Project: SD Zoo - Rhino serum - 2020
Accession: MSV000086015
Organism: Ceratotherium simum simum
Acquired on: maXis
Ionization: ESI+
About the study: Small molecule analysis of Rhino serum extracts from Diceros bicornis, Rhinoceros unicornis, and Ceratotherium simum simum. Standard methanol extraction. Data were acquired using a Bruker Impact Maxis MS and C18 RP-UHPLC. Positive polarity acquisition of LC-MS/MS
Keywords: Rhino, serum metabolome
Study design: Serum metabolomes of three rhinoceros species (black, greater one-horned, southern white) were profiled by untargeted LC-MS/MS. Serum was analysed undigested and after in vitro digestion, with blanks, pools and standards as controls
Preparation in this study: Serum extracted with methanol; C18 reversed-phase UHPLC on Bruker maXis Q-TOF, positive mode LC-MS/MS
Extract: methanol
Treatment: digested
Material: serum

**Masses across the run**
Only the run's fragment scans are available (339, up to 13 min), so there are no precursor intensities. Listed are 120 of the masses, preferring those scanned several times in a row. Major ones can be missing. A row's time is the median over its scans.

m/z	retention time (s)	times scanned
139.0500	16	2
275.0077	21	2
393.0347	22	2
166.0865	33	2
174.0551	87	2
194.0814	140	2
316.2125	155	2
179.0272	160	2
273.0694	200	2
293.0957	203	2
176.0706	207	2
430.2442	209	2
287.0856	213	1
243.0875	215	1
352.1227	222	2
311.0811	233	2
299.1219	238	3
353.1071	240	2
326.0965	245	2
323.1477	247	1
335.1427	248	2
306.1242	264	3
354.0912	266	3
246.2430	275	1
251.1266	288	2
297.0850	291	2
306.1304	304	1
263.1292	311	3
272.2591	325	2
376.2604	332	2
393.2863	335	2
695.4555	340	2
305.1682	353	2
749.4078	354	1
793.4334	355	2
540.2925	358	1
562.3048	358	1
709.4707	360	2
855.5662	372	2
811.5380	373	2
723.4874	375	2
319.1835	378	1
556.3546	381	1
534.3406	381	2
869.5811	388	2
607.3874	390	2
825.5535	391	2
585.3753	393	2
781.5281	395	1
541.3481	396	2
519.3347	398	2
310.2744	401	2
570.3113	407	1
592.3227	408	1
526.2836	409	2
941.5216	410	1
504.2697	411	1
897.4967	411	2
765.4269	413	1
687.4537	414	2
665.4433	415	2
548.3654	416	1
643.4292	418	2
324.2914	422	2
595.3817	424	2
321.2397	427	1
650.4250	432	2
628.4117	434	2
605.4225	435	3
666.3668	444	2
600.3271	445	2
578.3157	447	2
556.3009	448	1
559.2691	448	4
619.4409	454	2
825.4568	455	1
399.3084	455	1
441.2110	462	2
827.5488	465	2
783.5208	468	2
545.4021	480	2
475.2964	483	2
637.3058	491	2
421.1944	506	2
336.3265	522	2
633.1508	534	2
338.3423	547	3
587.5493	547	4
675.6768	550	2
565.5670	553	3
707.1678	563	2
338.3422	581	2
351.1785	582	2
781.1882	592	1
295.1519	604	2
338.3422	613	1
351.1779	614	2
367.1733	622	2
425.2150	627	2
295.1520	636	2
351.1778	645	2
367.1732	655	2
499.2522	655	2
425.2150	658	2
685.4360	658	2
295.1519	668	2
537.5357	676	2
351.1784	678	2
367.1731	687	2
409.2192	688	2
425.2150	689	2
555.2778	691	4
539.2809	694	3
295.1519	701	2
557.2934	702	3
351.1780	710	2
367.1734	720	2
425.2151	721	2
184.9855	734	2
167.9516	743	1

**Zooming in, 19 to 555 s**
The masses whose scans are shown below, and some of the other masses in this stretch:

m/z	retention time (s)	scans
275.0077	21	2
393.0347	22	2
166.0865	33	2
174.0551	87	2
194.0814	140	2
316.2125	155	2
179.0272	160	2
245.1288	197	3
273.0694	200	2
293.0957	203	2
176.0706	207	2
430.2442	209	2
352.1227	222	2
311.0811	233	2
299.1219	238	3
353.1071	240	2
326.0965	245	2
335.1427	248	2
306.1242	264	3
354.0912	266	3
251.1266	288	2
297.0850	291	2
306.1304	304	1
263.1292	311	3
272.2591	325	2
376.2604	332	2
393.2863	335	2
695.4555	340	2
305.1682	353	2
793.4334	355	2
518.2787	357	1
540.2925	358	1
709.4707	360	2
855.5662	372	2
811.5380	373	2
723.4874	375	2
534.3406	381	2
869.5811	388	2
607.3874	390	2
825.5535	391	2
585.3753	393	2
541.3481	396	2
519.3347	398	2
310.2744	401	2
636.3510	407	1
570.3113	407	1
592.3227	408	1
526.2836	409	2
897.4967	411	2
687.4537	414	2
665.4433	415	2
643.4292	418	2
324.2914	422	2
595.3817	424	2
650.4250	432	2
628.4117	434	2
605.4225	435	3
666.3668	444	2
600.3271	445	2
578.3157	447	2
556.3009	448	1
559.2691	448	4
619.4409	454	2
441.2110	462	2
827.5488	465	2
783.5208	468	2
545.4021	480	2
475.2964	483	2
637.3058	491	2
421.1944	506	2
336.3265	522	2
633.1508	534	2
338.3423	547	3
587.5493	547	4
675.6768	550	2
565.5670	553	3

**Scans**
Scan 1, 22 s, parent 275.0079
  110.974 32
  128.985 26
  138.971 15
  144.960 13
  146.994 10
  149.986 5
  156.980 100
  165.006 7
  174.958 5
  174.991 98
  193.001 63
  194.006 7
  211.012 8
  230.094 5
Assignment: Reads as metal adduct ion. Confidence 0.84.

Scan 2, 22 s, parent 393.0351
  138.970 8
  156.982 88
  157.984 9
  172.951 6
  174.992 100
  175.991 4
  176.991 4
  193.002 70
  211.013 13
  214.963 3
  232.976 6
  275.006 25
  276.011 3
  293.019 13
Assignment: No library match. Candidate ion formulas, none certain: C11H13N4O10S+, score 0.51. The first would be C11H12N4O10S as [M+H]+.

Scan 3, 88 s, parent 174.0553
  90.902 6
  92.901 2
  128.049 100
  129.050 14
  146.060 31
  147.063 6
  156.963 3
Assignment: [M+H]+ of C10H7NO2; best candidate, uncertain: 2-quinolinecarboxylic acid, O=C(O)c1ccc2ccccc2n1. Confidence 0.64.
Structure candidates for C10H7NO2 [M+H]+, most likely first: 64% 2-quinolinecarboxylic acid, O=C(O)c1ccc2ccccc2n1; 36% none of these
Peak formulas, by exact mass: 128.049: C9H6N+ (loss of CH2O2); 146.060: C9H8NO+ (loss of CO)

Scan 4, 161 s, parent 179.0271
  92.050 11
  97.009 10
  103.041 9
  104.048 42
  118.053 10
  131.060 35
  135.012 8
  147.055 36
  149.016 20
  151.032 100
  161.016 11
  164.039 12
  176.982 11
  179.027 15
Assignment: Ion formula probably C8H7N2OS+. Confidence 0.59.
Peak formulas, by exact mass: 92.050: C6H6N+ (loss of C2HNOS); 97.009: C5H5S+ (loss of C3H2N2O); 131.060: C8H7N2+ (loss of OS); 147.055: C8H7N2O+ (loss of S); 149.016: C7H5N2S+ (loss of CH2O); 151.032: C7H7N2S+ (loss of CO); 161.016: C8H5N2S+ (loss of H2O); 179.027: precursor

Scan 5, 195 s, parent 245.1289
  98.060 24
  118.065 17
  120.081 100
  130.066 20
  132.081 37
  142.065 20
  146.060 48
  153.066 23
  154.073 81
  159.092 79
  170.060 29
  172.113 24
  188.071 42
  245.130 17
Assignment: Likely cyclo(L-Phe-D-Pro), O=C1NC(Cc2ccccc2)C(=O)N2CCCC12 or a close isomer (C14H16N2O2, [M+H]+). Confidence 0.84. Likely class: Carboxylic acids and derivatives.
Peak formulas, by exact mass: 98.060: C5H8NO+; 118.065: C8H8N+; 120.081: C8H10N+; 132.081: C9H10N+; 142.065: C10H8N+; 146.060: C9H8NO+ (loss of C5H9NO); 153.066: C7H9N2O2+ (loss of C7H8); 154.073: C7H10N2O2+•; 159.092: C10H11N2+ (loss of C4H6O2); 170.060: C11H8NO+ (loss of C3H9NO); 188.071: C11H10NO2+ (loss of C3H7N); 245.130: precursor

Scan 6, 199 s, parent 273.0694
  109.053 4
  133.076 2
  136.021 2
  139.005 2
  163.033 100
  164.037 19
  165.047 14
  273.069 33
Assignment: Ion formula probably C14H13N2O2S+. Confidence 0.59.
Peak formulas, by exact mass: 163.033: C8H7N2S+; 165.047: C8H9N2S+; 273.069: precursor

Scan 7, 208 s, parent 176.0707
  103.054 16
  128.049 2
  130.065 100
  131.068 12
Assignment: Likely Indole-3-acetic acid, O=C(O)Cc1c[nH]c2ccccc12 (C10H9NO2, [M+H]+). Confidence 0.71.
Structure candidates for C10H9NO2 [M+H]+, most likely first: 71% Indole-3-acetic acid, O=C(O)Cc1c[nH]c2ccccc12; 29% none of these
Peak formulas, by exact mass: 103.054: C8H7+ (loss of C2H3NO2); 130.065: C9H8N+ indolylmethyl (quinolinium)

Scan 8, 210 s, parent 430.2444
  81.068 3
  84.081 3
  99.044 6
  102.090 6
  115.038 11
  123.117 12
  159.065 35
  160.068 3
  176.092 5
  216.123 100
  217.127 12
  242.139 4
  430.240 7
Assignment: Likely COC(=O)CCC(=O)OCCN1C(C)(C)CC(OC(=O)CCC(=O)OC)CC1(C)C (C21H35NO8, [M+H]+). Confidence 0.78.
Structure candidates for C21H35NO8 [M+H]+, most likely first: 78% COC(=O)CCC(=O)OCCN1C(C)(C)CC(OC(=O)CCC(=O)OC)CC1(C)C; 22% none of these
Peak formulas, by exact mass: 99.044: C5H7O2+; 102.090: C5H12NO+; 115.038: C5H7O3+ from *C(=O)CCC(=O)OC; 123.117: C9H15+; 159.065: C7H11O4+ from *CCOC(=O)CCC(=O)OC; 216.123: C10H18NO4+; 242.139: C12H20NO4+; 430.240: precursor

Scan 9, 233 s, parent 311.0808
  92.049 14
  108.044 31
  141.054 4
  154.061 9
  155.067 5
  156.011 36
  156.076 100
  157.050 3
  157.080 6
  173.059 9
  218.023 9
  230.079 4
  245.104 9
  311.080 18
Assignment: Likely Sulfadimethoxine, COc1cc(NS(=O)(=O)c2ccc(N)cc2)nc(OC)n1 (C12H14N4O4S, [M+H]+). Confidence 0.79.
Structure candidates for C12H14N4O4S [M+H]+, most likely first: 79% Sulfadimethoxine, COc1cc(NS(=O)(=O)c2ccc(N)cc2)nc(OC)n1; 9% sulphamoprine, COc1cc(OC)nc(NS(=O)(=O)c2ccc(N)cc2)n1; 5% Sulfadoxine, COc1ncnc(NS(=O)(=O)c2ccc(N)cc2)c1OC; 7% none of these
Peak formulas, by exact mass: 92.049: C6H6N+ from *c1ccc(N)cc1; 108.044: C6H6NO+; 141.054: C7H9O3+; 154.061: C6H8N3O2+ from *Nc1cc(OC)nc(OC)n1; 156.011: C6H6NO2S+ from *S(=O)(=O)c1ccc(N)cc1; 156.076: C6H10N3O2+ from *Nc1cc(OC)nc(OC)n1; 218.023: C6H8N3O4S+ from *S(=O)(=O)Nc1cc(OC)nc(OC)n1; 245.104: C12H13N4O2+ (loss of H2O2S); 311.080: precursor

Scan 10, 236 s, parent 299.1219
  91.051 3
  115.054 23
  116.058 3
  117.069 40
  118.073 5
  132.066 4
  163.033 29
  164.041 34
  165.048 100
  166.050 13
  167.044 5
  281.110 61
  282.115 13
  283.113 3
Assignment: [M+H]+ of C17H18N2OS; best candidate, uncertain: Cc1ccc2nc(SCC(C)(O)c3ccccc3)[nH]c2c1. Confidence 0.64. Likely class: Benzimidazoles.
Structure candidates for C17H18N2OS [M+H]+, most likely first: 64% Cc1ccc2nc(SCC(C)(O)c3ccccc3)[nH]c2c1; 36% none of these
Peak formulas, by exact mass: 115.054: C9H7+; 117.069: C9H9+; 163.033: C8H7N2S+; 164.041: C8H8N2S+•; 165.048: C8H9N2S+; 281.110: C17H17N2S+ (loss of H2O)

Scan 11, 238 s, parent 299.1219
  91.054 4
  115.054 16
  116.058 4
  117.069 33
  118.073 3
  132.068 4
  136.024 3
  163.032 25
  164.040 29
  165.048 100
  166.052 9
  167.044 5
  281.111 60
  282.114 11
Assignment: [M+H]+ of C17H18N2OS; best candidate, uncertain: Cc1ccc2nc(SCC(C)(O)c3ccccc3)[nH]c2c1. Confidence 0.64.
Structure candidates for C17H18N2OS [M+H]+, most likely first: 64% Cc1ccc2nc(SCC(C)(O)c3ccccc3)[nH]c2c1; 36% none of these
Peak formulas, by exact mass: 91.054: C7H7+; 115.054: C9H7+; 117.069: C9H9+; 163.032: C8H7N2S+; 164.040: C8H8N2S+•; 165.048: C8H9N2S+; 281.111: C17H17N2S+ (loss of H2O)

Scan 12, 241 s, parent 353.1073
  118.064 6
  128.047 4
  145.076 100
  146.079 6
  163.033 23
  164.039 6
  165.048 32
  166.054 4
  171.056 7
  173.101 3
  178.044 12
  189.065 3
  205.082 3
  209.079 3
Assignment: Ion formula probably C18H17N4O2S+. Confidence 0.73.
Peak formulas, by exact mass: 118.064: C8H8N+; 145.076: C9H9N2+; 165.048: C8H9N2S+; 171.056: C10H7N2O+; 178.044: C10H10OS+•

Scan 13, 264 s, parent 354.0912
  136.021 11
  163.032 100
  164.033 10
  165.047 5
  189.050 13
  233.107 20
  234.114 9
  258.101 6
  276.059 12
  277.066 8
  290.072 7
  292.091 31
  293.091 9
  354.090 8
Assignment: Ion formula probably C18H16N3O3S+. Confidence 0.77.
Peak formulas, by exact mass: 136.021: C7H6NS+; 163.032: C8H7N2S+; 165.047: C8H9N2S+; 233.107: C16H13N2+; 258.101: C17H12N3+ (loss of CH4O3S); 290.072: C17H12N3S+ (loss of CH2O2 + H2O); 292.091: C17H14N3S+ (loss of CH2O3); 293.091: C17H13N2O3+ (loss of CH3NS); 354.090: precursor

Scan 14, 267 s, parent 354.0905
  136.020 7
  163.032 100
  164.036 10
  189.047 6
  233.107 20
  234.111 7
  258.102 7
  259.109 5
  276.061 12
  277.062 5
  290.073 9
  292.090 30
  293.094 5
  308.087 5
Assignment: Ion formula probably C18H16N3O3S+. Confidence 0.77.
Peak formulas, by exact mass: 163.032: C8H7N2S+; 189.047: C10H9N2S+; 233.107: C16H13N2+; 258.102: C17H12N3+ (loss of CH4O3S); 290.073: C17H12N3S+ (loss of CH2O2 + H2O); 292.090: C17H14N3S+ (loss of CH2O3)

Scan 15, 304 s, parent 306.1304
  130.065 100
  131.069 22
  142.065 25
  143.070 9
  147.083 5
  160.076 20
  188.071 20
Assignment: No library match. Candidate ion formulas, none certain: C11H20N3O7+, score 0.14. Fragments with one fitting formula: 142.065 C10H8N+, 130.065 C9H8N+.

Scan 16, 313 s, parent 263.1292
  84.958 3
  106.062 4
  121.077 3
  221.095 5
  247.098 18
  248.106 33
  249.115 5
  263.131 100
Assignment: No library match. Candidate ion formulas, none certain: C16H15N4+, score 0.45.

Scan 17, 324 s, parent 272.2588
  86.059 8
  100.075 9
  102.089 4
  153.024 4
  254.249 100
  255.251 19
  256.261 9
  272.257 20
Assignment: Likely formula C16H33NO2 ([M+H]+, ion C16H34NO2+). This scan alone may not settle the call. Confidence 0.82.
Structure candidates for C16H33NO2 [M+H]+, most likely first: 40% 2-(Dodecyldimethylammonio)acetate, CCCCCCCCCCCC[N+](C)(C)CC(=O)[O-]; 5% 4-dodecyl-4-oxidomorpholin-4-ium, CCCCCCCCCCCC[N+]1([O-])CCOCC1; 55% none of these
Peak formulas, by exact mass: 86.059: C4H8NO+; 100.075: C5H10NO+; 254.249: C16H32NO+ (loss of H2O); 272.257: precursor

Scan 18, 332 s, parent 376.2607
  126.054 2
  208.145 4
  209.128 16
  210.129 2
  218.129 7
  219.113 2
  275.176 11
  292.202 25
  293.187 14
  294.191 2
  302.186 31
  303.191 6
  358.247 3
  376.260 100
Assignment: Likely CC(C)(C)C(=O)Nc1cc(NC(=O)C(C)(C)C)cc(NC(=O)C(C)(C)C)c1 (C21H33N3O3, [M+H]+). Confidence 0.71.
Structure candidates for C21H33N3O3 [M+H]+, most likely first: 71% CC(C)(C)C(=O)Nc1cc(NC(=O)C(C)(C)C)cc(NC(=O)C(C)(C)C)c1; 29% none of these
Peak formulas, by exact mass: 126.054: C6H8NO2+; 208.145: C13H20O2+•; 209.128: C11H17N2O2+; 218.129: C12H16N3O+; 219.113: C12H15N2O2+; 275.176: C16H23N2O2+ from *c1cc(NC(=O)C(C)(C)C)cc(NC(=O)C(C)(C)C)c1; 292.202: C16H26N3O2+ from *Nc1cc(NC(=O)C(C)(C)C)cc(NC(=O)C(C)(C)C)c1; 293.187: C19H23N3+•; 302.186: C17H24N3O2+ (loss of C4H10O); 358.247: C21H32N3O2+ (loss of H2O); 376.260: precursor

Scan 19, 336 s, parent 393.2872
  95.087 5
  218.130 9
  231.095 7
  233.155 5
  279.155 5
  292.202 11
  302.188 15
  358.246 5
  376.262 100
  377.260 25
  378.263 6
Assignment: Elutes with scan 18, and together they fit one molecule, C21H33N3O3, as [M+H]+ there and [M+NH4]+ here. That would make the ion C21H37N4O3+.

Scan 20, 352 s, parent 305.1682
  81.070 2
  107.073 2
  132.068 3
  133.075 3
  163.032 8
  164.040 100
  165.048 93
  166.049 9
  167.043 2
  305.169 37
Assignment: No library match. Candidate ion formulas, none certain: C17H25N2OS+, score 0.54. The first would be C17H24N2OS as [M+H]+. Assuming C17H25N2OS+: assigned ions: 165.048 C8H9N2S+, 163.032 C8H7N2S+.

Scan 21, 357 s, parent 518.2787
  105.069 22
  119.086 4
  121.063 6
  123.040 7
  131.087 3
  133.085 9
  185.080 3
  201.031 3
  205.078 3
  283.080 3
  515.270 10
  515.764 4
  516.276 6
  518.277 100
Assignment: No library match. Formula: undetermined. Fragments with one fitting formula: 119.086 C9H11+, 105.069 C8H9+.

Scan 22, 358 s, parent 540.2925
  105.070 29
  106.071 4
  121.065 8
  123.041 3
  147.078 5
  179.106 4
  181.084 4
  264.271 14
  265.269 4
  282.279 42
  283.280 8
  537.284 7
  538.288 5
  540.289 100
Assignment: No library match. Formula: undetermined. Fragments with one fitting formula: 121.065 C8H9O+, 105.070 C8H9+.

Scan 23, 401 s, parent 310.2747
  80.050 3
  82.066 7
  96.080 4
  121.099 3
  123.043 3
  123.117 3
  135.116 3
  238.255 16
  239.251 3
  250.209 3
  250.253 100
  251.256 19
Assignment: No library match. Candidate ion formulas, none certain: C19H36NO2+, score 0.77. Assuming C19H36NO2+: assigned ions: 250.253 C17H32N+, 82.066 C5H8N+. Precursor loses C2H4O2 to 250.253.

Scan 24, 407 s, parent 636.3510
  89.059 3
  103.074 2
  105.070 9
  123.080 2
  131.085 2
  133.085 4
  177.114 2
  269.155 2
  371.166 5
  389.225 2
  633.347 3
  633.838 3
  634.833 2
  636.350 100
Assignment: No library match. Formula: undetermined. Fragments with one fitting formula: 131.085 C10H11+, 105.070 C8H9+, 89.059 C4H9O2+.

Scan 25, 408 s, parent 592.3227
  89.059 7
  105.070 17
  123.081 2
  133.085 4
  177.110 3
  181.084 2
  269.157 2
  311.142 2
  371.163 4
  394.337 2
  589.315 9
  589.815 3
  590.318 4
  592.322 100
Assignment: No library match. Formula: undetermined. Fragments with one fitting formula: 123.081 C8H11O+, 105.070 C8H9+, 89.059 C4H9O2+.

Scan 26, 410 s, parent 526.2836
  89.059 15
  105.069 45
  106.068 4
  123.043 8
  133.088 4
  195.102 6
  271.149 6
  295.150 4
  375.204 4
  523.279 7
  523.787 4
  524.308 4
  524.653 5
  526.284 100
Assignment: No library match. Formula: undetermined. Fragments with one fitting formula: 105.069 C8H9+, 89.059 C4H9O2+.

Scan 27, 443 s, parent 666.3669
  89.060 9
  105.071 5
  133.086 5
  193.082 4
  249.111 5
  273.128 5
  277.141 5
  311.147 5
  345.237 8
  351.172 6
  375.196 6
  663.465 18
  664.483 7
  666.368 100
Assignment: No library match. Formula: undetermined. Fragments with one fitting formula: 133.086 C6H13O3+, 89.060 C4H9O2+.

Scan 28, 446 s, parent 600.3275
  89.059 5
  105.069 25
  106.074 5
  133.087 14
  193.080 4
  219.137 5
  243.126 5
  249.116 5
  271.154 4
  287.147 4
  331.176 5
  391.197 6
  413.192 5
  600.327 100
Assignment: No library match. Formula: undetermined. Fragments with one fitting formula: 105.069 C8H9+, 89.059 C4H9O2+.

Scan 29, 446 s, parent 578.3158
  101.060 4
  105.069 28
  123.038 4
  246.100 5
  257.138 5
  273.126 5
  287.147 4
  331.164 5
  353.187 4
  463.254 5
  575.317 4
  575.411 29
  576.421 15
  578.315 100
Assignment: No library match. Formula: undetermined. Fragments with one fitting formula: 105.069 C8H9+, 101.060 C5H9O2+.

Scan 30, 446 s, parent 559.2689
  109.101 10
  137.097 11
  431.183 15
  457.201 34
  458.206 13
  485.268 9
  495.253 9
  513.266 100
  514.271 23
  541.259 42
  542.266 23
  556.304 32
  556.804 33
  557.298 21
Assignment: Ion formula probably C34H39O7+.

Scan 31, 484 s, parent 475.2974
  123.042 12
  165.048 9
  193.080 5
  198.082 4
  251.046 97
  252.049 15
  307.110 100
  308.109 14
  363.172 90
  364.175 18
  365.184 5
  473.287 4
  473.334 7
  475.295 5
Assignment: Likely formula C28H43O4P ([M+H]+, ion C28H44O4P+). Confidence 0.88.
Peak formulas, by exact mass: 251.046: C12H12O4P+; 307.110: C16H20O4P+; 363.172: C20H28O4P+; 475.295: precursor

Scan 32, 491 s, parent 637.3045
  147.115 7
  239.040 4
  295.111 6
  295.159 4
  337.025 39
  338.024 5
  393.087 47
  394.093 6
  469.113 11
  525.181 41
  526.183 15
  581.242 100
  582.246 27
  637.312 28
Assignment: Ion formula probably C33H51O8P2+. Confidence 0.58.
Structure candidates for C33H50O8P2 [M+H]+, most likely first: 47% CC(C)(C)c1ccc(OP2(=O)OCC3(CO2)COP(=O)(Oc2ccc(C(C)(C)C)cc2C(C)(C)C)OC3)c(C(C)(C)C)c1; 53% none of these
Peak formulas, by exact mass: 295.111: C22H15O+; 393.087: C15H23O8P2+; 525.181: C25H35O8P2+; 581.242: C29H43O8P2+ (loss of C4H8)

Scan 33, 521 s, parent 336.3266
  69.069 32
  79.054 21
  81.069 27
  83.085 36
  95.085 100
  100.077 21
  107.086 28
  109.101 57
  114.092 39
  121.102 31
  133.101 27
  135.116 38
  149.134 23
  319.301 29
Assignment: A weak lead: FA 22:2 amide, C22H41NO, [M+H]+. Confidence 0.72.
Peak formulas, by exact mass: 69.069: C5H9+; 79.054: C6H7+; 81.069: C6H9+; 83.085: C6H11+; 95.085: C7H11+; 109.101: C8H13+; 121.102: C9H13+; 133.101: C10H13+; 135.116: C10H15+

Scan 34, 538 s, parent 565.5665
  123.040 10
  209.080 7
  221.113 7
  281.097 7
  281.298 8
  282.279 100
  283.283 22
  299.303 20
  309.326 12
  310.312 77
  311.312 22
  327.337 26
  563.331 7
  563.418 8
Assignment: Composition C36H73N2O2+; not identified further. This scan alone may not settle the call.

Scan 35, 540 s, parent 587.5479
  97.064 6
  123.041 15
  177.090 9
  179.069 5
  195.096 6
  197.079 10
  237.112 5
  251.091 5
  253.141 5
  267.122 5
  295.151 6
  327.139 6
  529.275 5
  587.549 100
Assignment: Ion formula probably C36H72N2NaO2+. Another ion of the same compound would help confirm this.

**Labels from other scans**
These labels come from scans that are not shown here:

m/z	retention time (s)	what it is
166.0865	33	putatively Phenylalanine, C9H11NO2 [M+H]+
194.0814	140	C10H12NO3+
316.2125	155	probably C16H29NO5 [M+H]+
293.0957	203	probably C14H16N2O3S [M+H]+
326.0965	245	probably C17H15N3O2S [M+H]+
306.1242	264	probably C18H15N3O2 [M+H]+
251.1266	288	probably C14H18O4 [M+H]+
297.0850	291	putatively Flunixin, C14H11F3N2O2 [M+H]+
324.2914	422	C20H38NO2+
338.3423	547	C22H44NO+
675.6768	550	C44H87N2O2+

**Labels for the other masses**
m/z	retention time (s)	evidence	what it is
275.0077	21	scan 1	probably a metal adduct ion
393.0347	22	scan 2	unassigned
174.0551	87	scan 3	tentatively 2-quinolinecarboxylic acid, C10H7NO2 [M+H]+
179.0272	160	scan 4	tentatively C8H7N2OS+
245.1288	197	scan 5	likely cyclo(L-Phe-D-Pro) or an isomer, C14H16N2O2 [M+H]+
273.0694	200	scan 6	tentatively C14H13N2O2S+
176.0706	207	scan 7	likely Indole-3-acetic acid, C10H9NO2 [M+H]+
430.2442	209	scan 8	likely COC(=O)CCC(=O)OCCN1C(C)(C)CC(OC(=O)CCC(=O)OC)CC1(C)C, C21H35NO8 [M+H]+, usually a lab contaminant
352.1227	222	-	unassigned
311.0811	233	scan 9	likely Sulfadimethoxine, C12H14N4O4S [M+H]+, often an added standard
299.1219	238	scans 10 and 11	tentatively Cc1ccc2nc(SCC(C)(O)c3ccccc3)[nH]c2c1, C17H18N2OS [M+H]+
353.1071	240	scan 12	tentatively C18H17N4O2S+
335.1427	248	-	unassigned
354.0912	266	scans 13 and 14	tentatively C18H16N3O3S+
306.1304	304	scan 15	unassigned
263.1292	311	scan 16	unassigned
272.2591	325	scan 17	probably C16H33NO2 [M+H]+
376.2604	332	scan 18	likely CC(C)(C)C(=O)Nc1cc(NC(=O)C(C)(C)C)cc(NC(=O)C(C)(C)C)c1, C21H33N3O3 [M+H]+, usually a lab contaminant
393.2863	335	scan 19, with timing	probably [M+NH4]+ of the molecule that gives 376.2604 (C21H33N3O3), usually a lab contaminant
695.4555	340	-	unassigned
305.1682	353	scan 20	unassigned
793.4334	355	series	probably an ethoxylated polymer, in a series with steps of C2H4O
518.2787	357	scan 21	unassigned
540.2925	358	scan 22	unassigned
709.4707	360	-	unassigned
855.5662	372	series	probably an ethoxylated polymer, in a series with steps of C2H4O
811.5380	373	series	probably an ethoxylated polymer, in a series with steps of C2H4O
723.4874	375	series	probably an ethoxylated polymer, in a series with steps of C2H4O
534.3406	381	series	probably an ethoxylated polymer, in a series with steps of C2H4O
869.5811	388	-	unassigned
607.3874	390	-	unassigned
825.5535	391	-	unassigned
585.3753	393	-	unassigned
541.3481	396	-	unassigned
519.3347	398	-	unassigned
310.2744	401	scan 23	unassigned
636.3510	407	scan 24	unassigned
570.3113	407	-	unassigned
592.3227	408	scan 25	unassigned
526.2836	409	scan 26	unassigned
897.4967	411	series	probably an ethoxylated polymer, in a series with steps of C2H4O
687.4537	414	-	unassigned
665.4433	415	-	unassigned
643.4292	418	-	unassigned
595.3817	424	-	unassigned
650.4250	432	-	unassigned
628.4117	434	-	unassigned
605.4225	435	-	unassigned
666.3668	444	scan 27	unassigned
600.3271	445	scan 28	unassigned
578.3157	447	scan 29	unassigned
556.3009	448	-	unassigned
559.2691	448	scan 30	tentatively C34H39O7+
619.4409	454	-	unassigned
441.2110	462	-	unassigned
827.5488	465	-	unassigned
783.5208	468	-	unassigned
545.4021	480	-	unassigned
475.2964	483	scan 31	probably C28H43O4P [M+H]+
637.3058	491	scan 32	tentatively C33H51O8P2+
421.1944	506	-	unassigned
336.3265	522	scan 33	tentatively FA 22:2 amide, C22H41NO [M+H]+, usually a lab contaminant
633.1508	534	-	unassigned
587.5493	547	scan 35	tentatively C36H72N2NaO2+
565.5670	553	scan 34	probably C36H73N2O2+

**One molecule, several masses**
- At 332 s, 2 masses probably come from one molecule, likely CC(C)(C)C(=O)Nc1cc(NC(=O)C(C)(C)C)cc(NC(=O)C(C)(C)C)c1 (C21H33N3O3), usually a lab contaminant: 376.2604 [M+H]+ and 393.2863 [M+NH4]+.